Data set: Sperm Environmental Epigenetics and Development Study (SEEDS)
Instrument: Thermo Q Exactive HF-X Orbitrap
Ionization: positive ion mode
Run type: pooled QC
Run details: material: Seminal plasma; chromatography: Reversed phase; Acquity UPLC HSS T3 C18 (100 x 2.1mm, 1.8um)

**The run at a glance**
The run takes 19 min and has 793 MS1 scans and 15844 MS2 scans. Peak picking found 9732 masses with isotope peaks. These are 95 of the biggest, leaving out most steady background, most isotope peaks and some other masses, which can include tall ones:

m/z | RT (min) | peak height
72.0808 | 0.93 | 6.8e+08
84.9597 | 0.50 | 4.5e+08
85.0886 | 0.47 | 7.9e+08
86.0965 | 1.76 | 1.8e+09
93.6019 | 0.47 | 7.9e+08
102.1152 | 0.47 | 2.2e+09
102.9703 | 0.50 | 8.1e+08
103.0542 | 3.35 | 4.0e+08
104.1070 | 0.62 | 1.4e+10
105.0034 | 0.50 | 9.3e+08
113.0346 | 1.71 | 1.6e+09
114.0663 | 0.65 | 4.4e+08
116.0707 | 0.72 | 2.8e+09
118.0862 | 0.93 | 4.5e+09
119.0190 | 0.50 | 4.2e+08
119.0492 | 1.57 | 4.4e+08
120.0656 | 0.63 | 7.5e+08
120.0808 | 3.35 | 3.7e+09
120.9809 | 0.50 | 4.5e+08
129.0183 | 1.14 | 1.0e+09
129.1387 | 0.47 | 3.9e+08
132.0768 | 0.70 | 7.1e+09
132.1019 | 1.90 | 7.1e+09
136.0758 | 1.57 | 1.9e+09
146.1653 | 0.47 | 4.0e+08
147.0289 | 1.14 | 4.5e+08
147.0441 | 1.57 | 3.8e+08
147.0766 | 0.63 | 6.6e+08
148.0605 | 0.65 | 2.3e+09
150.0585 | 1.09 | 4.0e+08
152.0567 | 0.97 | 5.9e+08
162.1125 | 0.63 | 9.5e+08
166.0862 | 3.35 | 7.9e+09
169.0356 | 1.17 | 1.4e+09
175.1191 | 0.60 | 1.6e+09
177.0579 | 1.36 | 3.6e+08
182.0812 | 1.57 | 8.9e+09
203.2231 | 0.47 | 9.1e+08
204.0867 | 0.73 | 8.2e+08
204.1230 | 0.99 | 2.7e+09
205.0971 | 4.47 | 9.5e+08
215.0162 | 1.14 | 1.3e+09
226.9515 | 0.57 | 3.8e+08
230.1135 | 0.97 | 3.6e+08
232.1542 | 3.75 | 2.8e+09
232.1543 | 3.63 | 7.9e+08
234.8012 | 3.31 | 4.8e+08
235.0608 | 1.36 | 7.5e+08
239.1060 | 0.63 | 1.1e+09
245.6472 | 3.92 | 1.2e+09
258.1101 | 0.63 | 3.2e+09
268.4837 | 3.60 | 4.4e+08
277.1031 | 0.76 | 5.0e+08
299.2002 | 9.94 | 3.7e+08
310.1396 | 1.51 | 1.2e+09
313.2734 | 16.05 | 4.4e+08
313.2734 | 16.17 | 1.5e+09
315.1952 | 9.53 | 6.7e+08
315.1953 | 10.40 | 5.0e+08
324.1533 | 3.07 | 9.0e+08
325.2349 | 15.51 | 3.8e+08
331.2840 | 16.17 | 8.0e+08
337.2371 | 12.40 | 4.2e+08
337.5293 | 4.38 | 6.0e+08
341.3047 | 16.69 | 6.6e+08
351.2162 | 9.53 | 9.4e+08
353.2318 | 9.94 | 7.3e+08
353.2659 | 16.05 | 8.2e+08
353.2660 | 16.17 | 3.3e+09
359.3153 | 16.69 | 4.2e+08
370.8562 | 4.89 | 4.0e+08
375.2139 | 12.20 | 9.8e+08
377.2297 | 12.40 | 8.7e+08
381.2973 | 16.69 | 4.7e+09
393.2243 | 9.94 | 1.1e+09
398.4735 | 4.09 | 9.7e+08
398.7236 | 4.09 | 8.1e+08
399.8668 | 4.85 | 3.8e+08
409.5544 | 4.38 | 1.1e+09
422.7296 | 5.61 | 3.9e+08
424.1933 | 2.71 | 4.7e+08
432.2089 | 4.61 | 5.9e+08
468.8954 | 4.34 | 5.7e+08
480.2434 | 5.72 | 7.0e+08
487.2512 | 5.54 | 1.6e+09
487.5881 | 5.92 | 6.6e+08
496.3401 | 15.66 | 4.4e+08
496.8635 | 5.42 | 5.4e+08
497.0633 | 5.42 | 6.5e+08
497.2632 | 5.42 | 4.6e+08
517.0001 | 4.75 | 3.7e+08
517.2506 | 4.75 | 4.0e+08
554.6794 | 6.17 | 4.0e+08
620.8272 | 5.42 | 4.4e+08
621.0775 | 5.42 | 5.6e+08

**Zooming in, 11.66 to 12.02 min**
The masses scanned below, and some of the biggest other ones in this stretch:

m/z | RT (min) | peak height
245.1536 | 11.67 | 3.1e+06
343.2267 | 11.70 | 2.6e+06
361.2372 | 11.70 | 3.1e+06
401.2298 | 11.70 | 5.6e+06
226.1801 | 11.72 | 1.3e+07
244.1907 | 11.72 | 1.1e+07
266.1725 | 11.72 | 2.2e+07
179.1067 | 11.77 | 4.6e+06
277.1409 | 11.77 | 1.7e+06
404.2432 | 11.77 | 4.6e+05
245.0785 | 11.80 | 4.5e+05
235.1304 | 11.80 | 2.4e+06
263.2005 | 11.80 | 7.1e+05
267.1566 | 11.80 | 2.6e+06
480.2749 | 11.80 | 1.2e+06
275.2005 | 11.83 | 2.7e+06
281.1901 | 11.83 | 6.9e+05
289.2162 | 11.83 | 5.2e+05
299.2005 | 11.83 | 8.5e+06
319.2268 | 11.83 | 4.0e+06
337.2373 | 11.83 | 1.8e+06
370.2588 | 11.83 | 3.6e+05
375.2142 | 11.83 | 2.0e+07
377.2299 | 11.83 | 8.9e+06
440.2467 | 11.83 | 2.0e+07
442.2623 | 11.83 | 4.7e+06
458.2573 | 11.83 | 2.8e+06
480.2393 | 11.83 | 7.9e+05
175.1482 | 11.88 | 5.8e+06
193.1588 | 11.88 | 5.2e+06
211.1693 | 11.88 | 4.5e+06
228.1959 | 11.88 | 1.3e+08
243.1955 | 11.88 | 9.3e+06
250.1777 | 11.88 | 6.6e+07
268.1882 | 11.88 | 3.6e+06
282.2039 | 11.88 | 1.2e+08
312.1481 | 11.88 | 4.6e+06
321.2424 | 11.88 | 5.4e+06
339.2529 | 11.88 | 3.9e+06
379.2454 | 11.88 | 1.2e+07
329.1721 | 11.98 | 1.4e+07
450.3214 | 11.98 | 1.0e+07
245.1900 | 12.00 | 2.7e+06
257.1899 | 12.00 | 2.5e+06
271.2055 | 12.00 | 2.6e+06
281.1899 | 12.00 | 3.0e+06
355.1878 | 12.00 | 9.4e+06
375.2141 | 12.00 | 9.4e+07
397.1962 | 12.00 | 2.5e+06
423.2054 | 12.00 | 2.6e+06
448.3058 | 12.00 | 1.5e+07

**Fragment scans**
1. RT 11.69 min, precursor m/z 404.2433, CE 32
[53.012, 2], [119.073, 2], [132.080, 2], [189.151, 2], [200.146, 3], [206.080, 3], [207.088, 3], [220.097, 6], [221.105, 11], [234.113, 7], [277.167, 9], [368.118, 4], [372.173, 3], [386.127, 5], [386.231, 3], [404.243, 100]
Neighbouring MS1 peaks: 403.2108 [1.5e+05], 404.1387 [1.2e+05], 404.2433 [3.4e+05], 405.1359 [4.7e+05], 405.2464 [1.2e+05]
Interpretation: Likely formula C23H33NO5 ([M+H]+, ion C23H34NO5+).
Peak assignments:
- 404.243 precursor
- 277.167 C16H23NO3+•
- 234.113 C13H16NO3+ loss of C10H18O2
- 221.105 C12H15NO3+•
- 220.097 C12H14NO3+ loss of C11H20O2
- 189.151 C13H19N+•
- 119.073 C8H9N+•

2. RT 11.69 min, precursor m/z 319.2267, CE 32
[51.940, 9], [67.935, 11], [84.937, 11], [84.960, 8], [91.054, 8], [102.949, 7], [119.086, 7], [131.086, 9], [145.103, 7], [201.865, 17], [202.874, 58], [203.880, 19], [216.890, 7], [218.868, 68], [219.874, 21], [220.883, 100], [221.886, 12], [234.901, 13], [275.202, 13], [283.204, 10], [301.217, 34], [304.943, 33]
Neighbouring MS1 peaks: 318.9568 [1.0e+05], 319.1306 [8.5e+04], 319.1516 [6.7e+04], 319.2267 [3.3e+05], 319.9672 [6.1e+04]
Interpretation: Losses from the precursor: H2O to 301.217. Fragments with one fitting formula: 119.086 C9H11+, 91.054 C7H7+. The spectrum may be mixed.

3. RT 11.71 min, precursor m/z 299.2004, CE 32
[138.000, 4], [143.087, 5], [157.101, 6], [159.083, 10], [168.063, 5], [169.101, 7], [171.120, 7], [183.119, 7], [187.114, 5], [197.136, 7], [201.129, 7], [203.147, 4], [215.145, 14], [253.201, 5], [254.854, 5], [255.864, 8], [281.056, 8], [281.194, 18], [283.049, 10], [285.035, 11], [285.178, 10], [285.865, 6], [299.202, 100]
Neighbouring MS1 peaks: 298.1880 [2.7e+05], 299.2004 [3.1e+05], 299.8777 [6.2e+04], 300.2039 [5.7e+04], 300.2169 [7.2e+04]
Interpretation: Tentative composition C20H27O2+.

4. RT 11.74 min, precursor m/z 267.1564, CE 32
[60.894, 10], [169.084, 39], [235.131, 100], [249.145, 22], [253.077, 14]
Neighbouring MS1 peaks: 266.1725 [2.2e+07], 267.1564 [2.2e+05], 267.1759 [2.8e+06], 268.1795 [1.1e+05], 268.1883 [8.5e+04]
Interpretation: Likely formula C13H24O4 ([M+Na]+, ion C13H24NaO4+). The spectrum may be mixed.
Peak assignments:
- 249.145 C13H22NaO3+ loss of H2O
- 235.131 C12H20NaO3+ loss of CH4O
- 169.084 C7H14NaO3+ loss of C6H10O
Chance of each structure for C13H24O4 [M+Na]+:
- 17% Brassylic acid, O=C(O)CCCCCCCCCCCC(=O)O
- 83% other

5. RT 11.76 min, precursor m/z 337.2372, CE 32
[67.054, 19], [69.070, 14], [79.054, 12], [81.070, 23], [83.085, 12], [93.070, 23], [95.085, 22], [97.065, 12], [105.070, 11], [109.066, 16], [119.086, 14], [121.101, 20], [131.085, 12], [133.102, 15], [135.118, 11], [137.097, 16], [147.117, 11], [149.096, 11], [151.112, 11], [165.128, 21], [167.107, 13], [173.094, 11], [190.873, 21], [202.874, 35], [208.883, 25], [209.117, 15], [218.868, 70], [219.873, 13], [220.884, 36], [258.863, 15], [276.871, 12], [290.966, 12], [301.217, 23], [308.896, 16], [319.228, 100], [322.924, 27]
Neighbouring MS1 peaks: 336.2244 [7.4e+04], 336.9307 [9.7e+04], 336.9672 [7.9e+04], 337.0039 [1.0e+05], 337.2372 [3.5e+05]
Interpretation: Likely formula C20H32O4 ([M+H]+, ion C20H33O4+).

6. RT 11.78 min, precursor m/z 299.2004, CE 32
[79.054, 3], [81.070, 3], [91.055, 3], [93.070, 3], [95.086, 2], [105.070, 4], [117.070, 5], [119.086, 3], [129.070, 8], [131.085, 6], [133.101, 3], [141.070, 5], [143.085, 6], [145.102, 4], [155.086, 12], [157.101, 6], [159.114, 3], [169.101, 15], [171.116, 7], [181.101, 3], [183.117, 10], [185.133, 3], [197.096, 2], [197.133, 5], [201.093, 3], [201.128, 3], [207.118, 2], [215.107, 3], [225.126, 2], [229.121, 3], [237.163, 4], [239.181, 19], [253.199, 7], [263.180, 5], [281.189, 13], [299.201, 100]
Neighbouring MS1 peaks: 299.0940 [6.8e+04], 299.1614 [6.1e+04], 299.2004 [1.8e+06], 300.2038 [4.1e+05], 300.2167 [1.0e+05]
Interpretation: Tentatively 15-deoxy-PGJ2, CCCCCC=CC=C1C(=O)C=CC1CC=CCCCC(=O)O (C20H28O3, [M+H-H2O]+).
Peak assignments:
- 299.201 precursor
- 281.189 C20H25O+ loss of H2O
- 263.180 C20H23+ loss of 2 H2O
- 239.181 C18H23+ loss of C2H4O2
- 237.163 C18H21+ loss of C2H6O2
- 215.107 C14H15O2+ loss of C6H12
- 201.128 C14H17O+ loss of C6H10O
- 197.133 C15H17+ loss of C5H10O2
- 197.096 C14H13O+ loss of C6H14O
- 185.133 C14H17+ loss of C6H10O2
- 183.117 C14H15+ loss of C6H12O2
- 181.101 C14H13+ loss of C6H14O2
- 171.116 C13H15+ loss of C7H12O2
- 169.101 C13H13+ loss of C7H14O2
- 157.101 C12H13+ loss of C8H14O2
- 155.086 C12H11+ loss of C8H16O2
- 143.085 C11H11+ loss of C9H16O2
- 141.070 C11H9+ loss of C9H18O2
- 133.101 C10H13+ loss of C10H14O2
- 131.085 C10H11+ loss of C10H16O2
- 129.070 C10H9+ loss of C10H18O2
- 119.086 C9H11+ loss of C11H16O2
- 117.070 C9H9+ loss of C11H18O2
- 105.070 C8H9+ loss of C12H18O2
- 95.086 C7H11+
- 93.070 C7H9+
- 91.055 C7H7+
- 81.070 C6H9+
- 79.054 C6H7+
Chance of each structure:
- 51% 15-deoxy-PGJ2, CCCCCC=CC=C1C(=O)C=CC1CC=CCCCC(=O)O as [M+H-H2O]+
- 7% Prostaglandin J2, CCCCCC(O)C=CC1C(=O)C=CC1CC=CCCCC(=O)O as [M+H-2H2O]+
- 5% 15-deoxy-Delta(12,14)-prostaglandin A2, CCCCCC=CC=C1C=CC(=O)C1CC=CCCCC(=O)O as [M+H-H2O]+
- 5% CCCCCC=CC=C1C(=O)CCC1C=CC(O)CCCC(=O)O as [M+H-2H2O]+
- 32% other

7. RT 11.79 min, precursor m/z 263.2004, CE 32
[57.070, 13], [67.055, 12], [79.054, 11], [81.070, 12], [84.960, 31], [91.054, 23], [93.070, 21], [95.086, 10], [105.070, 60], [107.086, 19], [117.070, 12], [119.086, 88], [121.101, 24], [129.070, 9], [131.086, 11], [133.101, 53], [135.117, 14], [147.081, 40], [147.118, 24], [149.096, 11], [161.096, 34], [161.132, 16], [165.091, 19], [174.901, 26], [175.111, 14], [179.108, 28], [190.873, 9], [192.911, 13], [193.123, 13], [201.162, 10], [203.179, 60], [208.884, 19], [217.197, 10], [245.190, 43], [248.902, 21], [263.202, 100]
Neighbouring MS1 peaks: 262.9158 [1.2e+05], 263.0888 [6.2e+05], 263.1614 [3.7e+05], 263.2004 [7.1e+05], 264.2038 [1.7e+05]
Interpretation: A weak lead: FA 17:3;O, C17H28O3, [M+H-H2O]+. The spectrum may be mixed.
Peak assignments:
- 263.202 precursor
- 245.190 C17H25O+ loss of H2O
- 203.179 C15H23+ loss of C2H4O2
- 193.123 C12H17O2+ loss of C5H10
- 175.111 C12H15O+ loss of C5H12O
- 165.091 C10H13O2+ loss of C7H14
- 161.132 C12H17+ loss of C5H10O2
- 161.096 C11H13O+ loss of C6H14O
- 149.096 C10H13O+ loss of C7H14O
- 147.081 C10H11O+ loss of C7H16O
- 135.117 C10H15+ loss of C7H12O2
- 133.101 C10H13+ loss of C7H14O2
- 131.086 C10H11+ loss of C7H16O2
- 129.070 C10H9+
- 121.101 C9H13+ loss of C8H14O2
- 119.086 C9H11+ loss of C8H16O2
- 117.070 C9H9+ loss of C8H18O2
- 107.086 C8H11+ loss of C9H16O2
- 105.070 C8H9+ loss of C9H18O2
- 95.086 C7H11+ loss of C10H16O2
- 93.070 C7H9+ loss of C10H18O2
- 91.054 C7H7+ loss of C10H20O2
- 81.070 C6H9+ loss of C11H18O2
- 79.054 C6H7+ loss of C11H20O2
- 67.055 C5H7+ loss of C12H20O2
- 57.070 C4H9+

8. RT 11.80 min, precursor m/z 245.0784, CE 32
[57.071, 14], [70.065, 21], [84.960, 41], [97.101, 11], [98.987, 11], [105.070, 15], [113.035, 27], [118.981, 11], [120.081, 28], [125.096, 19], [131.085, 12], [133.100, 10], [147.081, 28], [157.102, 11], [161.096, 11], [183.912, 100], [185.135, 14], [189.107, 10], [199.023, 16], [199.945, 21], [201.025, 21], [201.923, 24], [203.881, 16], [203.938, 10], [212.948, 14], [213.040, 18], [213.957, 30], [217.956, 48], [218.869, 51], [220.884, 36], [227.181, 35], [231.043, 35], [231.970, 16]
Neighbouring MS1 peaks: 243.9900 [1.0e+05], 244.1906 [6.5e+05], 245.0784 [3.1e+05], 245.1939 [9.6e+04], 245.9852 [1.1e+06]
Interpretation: Fragments with one fitting formula: 125.096 C8H13O+, 113.035 C4H5N2O2+, 105.070 C8H9+, 70.065 C4H8N+. Often a marker: 70.065 (proline immonium); isomers are possible. The spectrum may be mixed.

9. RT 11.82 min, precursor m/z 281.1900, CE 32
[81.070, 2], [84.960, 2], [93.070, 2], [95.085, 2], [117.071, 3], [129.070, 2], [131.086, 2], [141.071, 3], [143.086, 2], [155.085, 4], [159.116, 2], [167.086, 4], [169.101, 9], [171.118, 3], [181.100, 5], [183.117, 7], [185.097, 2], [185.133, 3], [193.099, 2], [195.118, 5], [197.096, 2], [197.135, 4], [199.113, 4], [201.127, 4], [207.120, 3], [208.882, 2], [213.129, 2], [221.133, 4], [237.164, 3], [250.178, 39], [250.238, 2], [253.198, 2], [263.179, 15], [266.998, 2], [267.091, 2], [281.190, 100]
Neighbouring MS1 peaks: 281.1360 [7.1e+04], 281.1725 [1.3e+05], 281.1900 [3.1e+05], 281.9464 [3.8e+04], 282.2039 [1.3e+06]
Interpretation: Tentative composition C20H25O+.

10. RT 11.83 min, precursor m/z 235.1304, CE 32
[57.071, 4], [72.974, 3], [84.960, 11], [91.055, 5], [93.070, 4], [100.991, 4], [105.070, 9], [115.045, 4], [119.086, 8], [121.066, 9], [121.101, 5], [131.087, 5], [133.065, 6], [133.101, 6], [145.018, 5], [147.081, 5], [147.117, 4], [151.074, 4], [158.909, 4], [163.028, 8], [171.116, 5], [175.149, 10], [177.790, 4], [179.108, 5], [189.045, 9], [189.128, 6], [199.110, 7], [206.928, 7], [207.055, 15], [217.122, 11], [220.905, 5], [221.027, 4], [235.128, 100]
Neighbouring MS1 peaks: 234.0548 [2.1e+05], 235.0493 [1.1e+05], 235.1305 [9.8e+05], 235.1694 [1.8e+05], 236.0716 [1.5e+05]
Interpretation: Losses from the precursor: 2 H2O to 199.110. Fragments with one fitting formula: 171.116 C13H15+, 121.101 C9H13+, 93.070 C7H9+.

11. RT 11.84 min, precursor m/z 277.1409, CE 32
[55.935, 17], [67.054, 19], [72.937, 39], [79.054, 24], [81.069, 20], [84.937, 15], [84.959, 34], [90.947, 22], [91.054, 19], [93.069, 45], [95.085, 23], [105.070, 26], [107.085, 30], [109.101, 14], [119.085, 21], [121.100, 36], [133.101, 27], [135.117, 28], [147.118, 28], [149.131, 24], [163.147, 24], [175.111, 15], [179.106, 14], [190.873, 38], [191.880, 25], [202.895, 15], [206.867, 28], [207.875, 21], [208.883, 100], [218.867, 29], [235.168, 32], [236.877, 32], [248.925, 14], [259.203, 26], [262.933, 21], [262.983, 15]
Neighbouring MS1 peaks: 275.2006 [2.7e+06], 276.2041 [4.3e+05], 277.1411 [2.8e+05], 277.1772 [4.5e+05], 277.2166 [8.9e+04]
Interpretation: The ion is C14H22NaO4+. Another ion of the same compound would help confirm this. The spectrum may be mixed.

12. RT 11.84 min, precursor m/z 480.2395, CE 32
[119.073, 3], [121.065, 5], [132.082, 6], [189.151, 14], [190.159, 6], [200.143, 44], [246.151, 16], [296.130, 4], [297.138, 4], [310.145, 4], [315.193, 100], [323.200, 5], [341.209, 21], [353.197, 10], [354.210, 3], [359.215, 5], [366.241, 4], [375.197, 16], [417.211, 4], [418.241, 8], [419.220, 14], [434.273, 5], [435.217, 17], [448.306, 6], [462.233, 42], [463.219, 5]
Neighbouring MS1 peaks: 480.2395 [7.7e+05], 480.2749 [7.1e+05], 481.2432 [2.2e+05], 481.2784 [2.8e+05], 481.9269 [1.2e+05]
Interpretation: Likely formula C23H39NO6S ([M+Na]+, ion C23H39NNaO6S+).
Peak assignments:
- 435.217 C22H36NaO5S+ loss of CH3NO
- 375.197 C20H32NaO3S+ loss of C3H7NO3
- 353.197 C19H29O6+ loss of C4H10NNaS
- 341.209 C20H30NaO3+ loss of C3H9NO3S
- 315.193 C18H28NaO3+ loss of C5H11NO3S
- 297.138 C12H25O6S+ loss of C11H14NNa
- 296.130 C13H23NNaO3S+ loss of C10H16O3
- 200.143 C14H18N+
- 190.159 C13H20N+
- 189.151 C13H19N+•
- 132.082 C9H10N+
- 121.065 C8H9O+

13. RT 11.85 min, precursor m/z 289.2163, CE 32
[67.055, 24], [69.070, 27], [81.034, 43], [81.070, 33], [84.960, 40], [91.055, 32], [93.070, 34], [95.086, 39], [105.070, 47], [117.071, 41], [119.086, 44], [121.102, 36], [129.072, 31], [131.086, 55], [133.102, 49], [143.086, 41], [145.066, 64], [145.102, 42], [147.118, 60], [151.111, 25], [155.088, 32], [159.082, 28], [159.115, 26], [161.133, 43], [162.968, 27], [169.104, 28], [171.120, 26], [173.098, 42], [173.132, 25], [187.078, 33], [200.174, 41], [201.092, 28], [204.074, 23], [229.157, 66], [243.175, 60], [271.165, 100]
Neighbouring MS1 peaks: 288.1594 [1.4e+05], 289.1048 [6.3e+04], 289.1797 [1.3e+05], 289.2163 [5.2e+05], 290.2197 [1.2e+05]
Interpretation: Losses from the precursor: C2H6O to 243.175. Fragments with one fitting formula: 173.132 C13H17+, 161.133 C12H17+, 151.111 C10H15O+, 145.102 C11H13+, 143.086 C11H11+, 131.086 C10H11+, 119.086 C9H11+, 105.070 C8H9+, 95.086 C7H11+, 93.070 C7H9+, 91.055 C7H7+, 81.070 C6H9+, 81.034 C5H5O+, 69.070 C5H9+. Often a marker: 91.055 (benzyl or tropylium); isomers are possible.

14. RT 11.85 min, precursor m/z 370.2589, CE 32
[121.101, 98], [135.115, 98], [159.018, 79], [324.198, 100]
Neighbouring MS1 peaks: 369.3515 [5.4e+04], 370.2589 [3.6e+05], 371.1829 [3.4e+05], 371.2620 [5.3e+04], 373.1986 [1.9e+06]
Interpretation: Tentative composition C20H36NO5+.

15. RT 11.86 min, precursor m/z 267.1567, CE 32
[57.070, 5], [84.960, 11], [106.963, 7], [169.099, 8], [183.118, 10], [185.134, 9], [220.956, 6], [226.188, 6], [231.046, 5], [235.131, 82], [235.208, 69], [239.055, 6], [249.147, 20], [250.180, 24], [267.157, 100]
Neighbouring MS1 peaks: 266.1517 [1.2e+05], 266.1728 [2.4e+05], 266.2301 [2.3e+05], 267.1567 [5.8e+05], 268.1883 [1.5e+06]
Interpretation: Tentative composition C13H24NaO4+. This scan alone may not settle the call.

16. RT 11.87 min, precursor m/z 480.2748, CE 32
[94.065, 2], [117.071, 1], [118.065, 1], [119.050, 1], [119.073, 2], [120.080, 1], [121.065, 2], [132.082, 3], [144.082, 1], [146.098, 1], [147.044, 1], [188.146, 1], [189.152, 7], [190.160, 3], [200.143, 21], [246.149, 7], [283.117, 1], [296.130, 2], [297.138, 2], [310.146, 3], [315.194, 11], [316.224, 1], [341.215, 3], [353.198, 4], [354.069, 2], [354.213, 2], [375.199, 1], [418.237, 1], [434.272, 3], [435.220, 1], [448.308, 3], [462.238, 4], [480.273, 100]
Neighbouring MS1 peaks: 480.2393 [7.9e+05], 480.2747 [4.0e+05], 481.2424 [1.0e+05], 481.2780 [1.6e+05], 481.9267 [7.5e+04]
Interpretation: Likely formula C29H37NO5 ([M+H]+, ion C29H38NO5+). The spectrum may be mixed.
Peak assignments:
- 480.273 precursor
- 418.237 C27H32NO3+ loss of C2H6O2
- 353.198 C22H27NO3+•
- 341.215 C25H27N+•
- 246.149 C15H20NO2+
- 200.143 C14H18N+
- 189.152 C13H19N+•
- 147.044 C9H7O2+
- 132.082 C9H10N+
- 121.065 C8H9O+
- 118.065 C8H8N+
- 94.065 C6H8N+

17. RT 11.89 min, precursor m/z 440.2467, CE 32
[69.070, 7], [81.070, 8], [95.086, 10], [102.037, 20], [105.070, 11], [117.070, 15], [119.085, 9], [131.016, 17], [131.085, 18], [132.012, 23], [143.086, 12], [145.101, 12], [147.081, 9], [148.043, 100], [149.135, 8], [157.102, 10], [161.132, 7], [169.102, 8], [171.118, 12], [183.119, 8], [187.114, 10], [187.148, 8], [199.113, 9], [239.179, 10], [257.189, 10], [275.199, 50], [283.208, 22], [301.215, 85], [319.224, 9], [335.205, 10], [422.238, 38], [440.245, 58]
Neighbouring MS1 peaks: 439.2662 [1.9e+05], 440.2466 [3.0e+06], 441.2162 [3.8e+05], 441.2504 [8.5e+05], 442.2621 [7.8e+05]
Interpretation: Likely formula C23H37NO5S ([M+H]+, ion C23H38NO5S+).
Peak assignments:
- 440.245 precursor
- 239.179 C18H23+
- 187.148 C14H19+
- 171.118 C13H15+
- 169.102 C13H13+
- 161.132 C12H17+
- 157.102 C12H13+
- 148.043 C5H10NO2S+
- 147.081 C10H11O+
- 145.101 C11H13+
- 143.086 C11H11+
- 132.012 C4H6NO2S+
- 131.085 C10H11+
- 131.016 C5H7O2S+
- 119.085 C9H11+
- 117.070 C9H9+
- 105.070 C8H9+
- 102.037 C4H8NS+
- 95.086 C7H11+
- 81.070 C6H9+
- 69.070 C5H9+
Chance of each structure for C23H37NO5S [M+H]+:
- 17% LTE4, CCCCCC=CCC=CC=CC=CC(SCC(N)C(=O)O)C(O)CCCC(=O)O
- 83% other

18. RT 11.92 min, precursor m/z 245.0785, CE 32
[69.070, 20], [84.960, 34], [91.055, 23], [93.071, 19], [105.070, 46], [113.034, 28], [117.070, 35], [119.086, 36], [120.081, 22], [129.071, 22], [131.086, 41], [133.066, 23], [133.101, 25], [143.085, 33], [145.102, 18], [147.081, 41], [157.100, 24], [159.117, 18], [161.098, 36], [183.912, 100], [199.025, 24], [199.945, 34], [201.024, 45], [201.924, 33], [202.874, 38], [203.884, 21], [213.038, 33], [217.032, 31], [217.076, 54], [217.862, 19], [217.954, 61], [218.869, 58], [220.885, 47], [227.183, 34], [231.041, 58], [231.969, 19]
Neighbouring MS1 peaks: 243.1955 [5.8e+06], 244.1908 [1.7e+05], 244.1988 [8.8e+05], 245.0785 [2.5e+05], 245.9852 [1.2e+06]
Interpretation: Fragments with one fitting formula: 145.102 C11H13+, 143.085 C11H11+, 133.101 C10H13+, 131.086 C10H11+, 119.086 C9H11+, 117.070 C9H9+, 113.034 C4H5N2O2+, 105.070 C8H9+, 91.055 C7H7+, 69.070 C5H9+. Often a marker: 91.055 (benzyl or tropylium); isomers are possible. The spectrum may be mixed.

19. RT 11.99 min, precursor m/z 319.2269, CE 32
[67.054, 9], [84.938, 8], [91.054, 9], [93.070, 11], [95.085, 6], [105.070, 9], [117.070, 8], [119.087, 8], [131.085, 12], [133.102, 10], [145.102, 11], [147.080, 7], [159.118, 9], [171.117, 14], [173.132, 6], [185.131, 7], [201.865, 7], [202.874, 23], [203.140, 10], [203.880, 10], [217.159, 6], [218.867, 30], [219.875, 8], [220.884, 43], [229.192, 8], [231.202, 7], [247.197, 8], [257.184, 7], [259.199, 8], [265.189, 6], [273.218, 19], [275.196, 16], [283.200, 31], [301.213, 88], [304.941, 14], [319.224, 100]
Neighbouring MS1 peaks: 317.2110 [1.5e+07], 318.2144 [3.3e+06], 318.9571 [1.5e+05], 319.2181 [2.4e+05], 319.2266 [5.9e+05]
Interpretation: Fragments with one fitting formula: 173.132 C13H17+, 171.117 C13H15+, 145.102 C11H13+, 131.085 C10H11+, 117.070 C9H9+, 105.070 C8H9+, 95.085 C7H11+, 93.070 C7H9+, 91.054 C7H7+, 67.054 C5H7+.

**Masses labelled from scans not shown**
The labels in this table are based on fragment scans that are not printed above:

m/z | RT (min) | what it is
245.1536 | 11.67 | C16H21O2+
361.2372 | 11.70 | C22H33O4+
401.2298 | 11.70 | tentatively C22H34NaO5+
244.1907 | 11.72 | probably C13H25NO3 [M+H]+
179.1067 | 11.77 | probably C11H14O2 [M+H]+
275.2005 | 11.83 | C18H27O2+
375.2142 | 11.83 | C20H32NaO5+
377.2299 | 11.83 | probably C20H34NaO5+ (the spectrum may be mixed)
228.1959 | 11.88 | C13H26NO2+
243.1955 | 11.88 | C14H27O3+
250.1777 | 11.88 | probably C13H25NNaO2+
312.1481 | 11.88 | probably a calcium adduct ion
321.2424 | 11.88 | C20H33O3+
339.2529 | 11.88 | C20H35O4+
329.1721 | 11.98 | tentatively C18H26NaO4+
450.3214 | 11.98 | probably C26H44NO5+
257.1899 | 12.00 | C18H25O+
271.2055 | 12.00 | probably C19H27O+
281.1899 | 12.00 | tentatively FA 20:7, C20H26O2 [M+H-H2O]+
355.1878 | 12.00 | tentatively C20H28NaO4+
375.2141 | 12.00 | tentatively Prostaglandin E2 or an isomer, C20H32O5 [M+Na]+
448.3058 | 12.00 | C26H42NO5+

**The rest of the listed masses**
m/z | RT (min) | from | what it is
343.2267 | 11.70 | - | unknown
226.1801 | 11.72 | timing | probably [M+H-H2O]+ of the molecule that gives 244.1907 (C13H25NO3)
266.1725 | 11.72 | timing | probably [M+Na]+ of the molecule that gives 244.1907 (C13H25NO3)
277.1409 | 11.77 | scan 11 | probably C14H22NaO4+ (the spectrum may be mixed)
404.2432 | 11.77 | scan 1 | probably C23H33NO5 [M+H]+
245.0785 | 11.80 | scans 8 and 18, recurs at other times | unknown (perhaps background, or a peak's tail)
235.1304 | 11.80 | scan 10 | unknown
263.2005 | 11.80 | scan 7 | tentatively FA 17:3;O, C17H28O3 [M+H-H2O]+ (the spectrum may be mixed)
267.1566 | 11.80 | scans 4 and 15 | probably C13H24O4 [M+Na]+ (the spectrum may be mixed)
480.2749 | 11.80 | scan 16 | probably C29H37NO5 [M+H]+ (the spectrum may be mixed)
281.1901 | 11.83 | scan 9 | tentatively C20H25O+
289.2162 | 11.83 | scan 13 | unknown
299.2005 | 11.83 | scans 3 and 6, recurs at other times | tentatively 15-deoxy-PGJ2, C20H28O3 [M+H-H2O]+ (perhaps background, or a peak's tail)
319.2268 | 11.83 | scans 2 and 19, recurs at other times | unknown (perhaps background, or a peak's tail)
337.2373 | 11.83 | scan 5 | probably C20H32O4 [M+H]+
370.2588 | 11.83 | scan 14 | tentatively C20H36NO5+
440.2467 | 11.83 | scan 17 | probably C23H37NO5S [M+H]+
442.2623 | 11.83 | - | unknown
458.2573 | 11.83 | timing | probably [M+H]+ of the molecule that gives 480.2393 (C23H39NO6S)
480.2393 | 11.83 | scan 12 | probably C23H39NO6S [M+Na]+
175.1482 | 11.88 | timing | probably [M+H-2H2O]+ of the molecule that gives 228.1959 (C13H22O2)
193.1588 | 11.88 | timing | probably [M+H-H2O]+ of the molecule that gives 228.1959 (C13H22O2)
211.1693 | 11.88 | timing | probably [M+H]+ of the molecule that gives 228.1959 (C13H22O2)
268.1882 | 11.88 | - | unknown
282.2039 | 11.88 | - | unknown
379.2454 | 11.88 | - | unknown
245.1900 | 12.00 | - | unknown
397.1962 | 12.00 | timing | probably [M+2Na-H]+ of the molecule that gives 375.2141 (tentatively Prostaglandin E2 or an isomer)
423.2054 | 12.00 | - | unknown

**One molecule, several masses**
- At 11.72 min, 3 masses probably come from one molecule, C13H25NO3: 244.1907 [M+H]+, 266.1725 [M+Na]+ and 226.1801 [M+H-H2O]+.
- At 11.83 min, 2 masses probably come from one molecule, C23H39NO6S: 480.2393 [M+Na]+ and 458.2573 [M+H]+.
- At 11.88 min, 4 masses probably come from one molecule, C13H22O2: 228.1959 [M+NH4]+, 211.1693 [M+H]+, 193.1588 [M+H-H2O]+ and 175.1482 [M+H-2H2O]+.
- At 12.00 min, 2 masses probably come from one molecule, tentatively Prostaglandin E2 or an isomer (C20H32O5): 375.2141 [M+Na]+ and 397.1962 [M+2Na-H]+.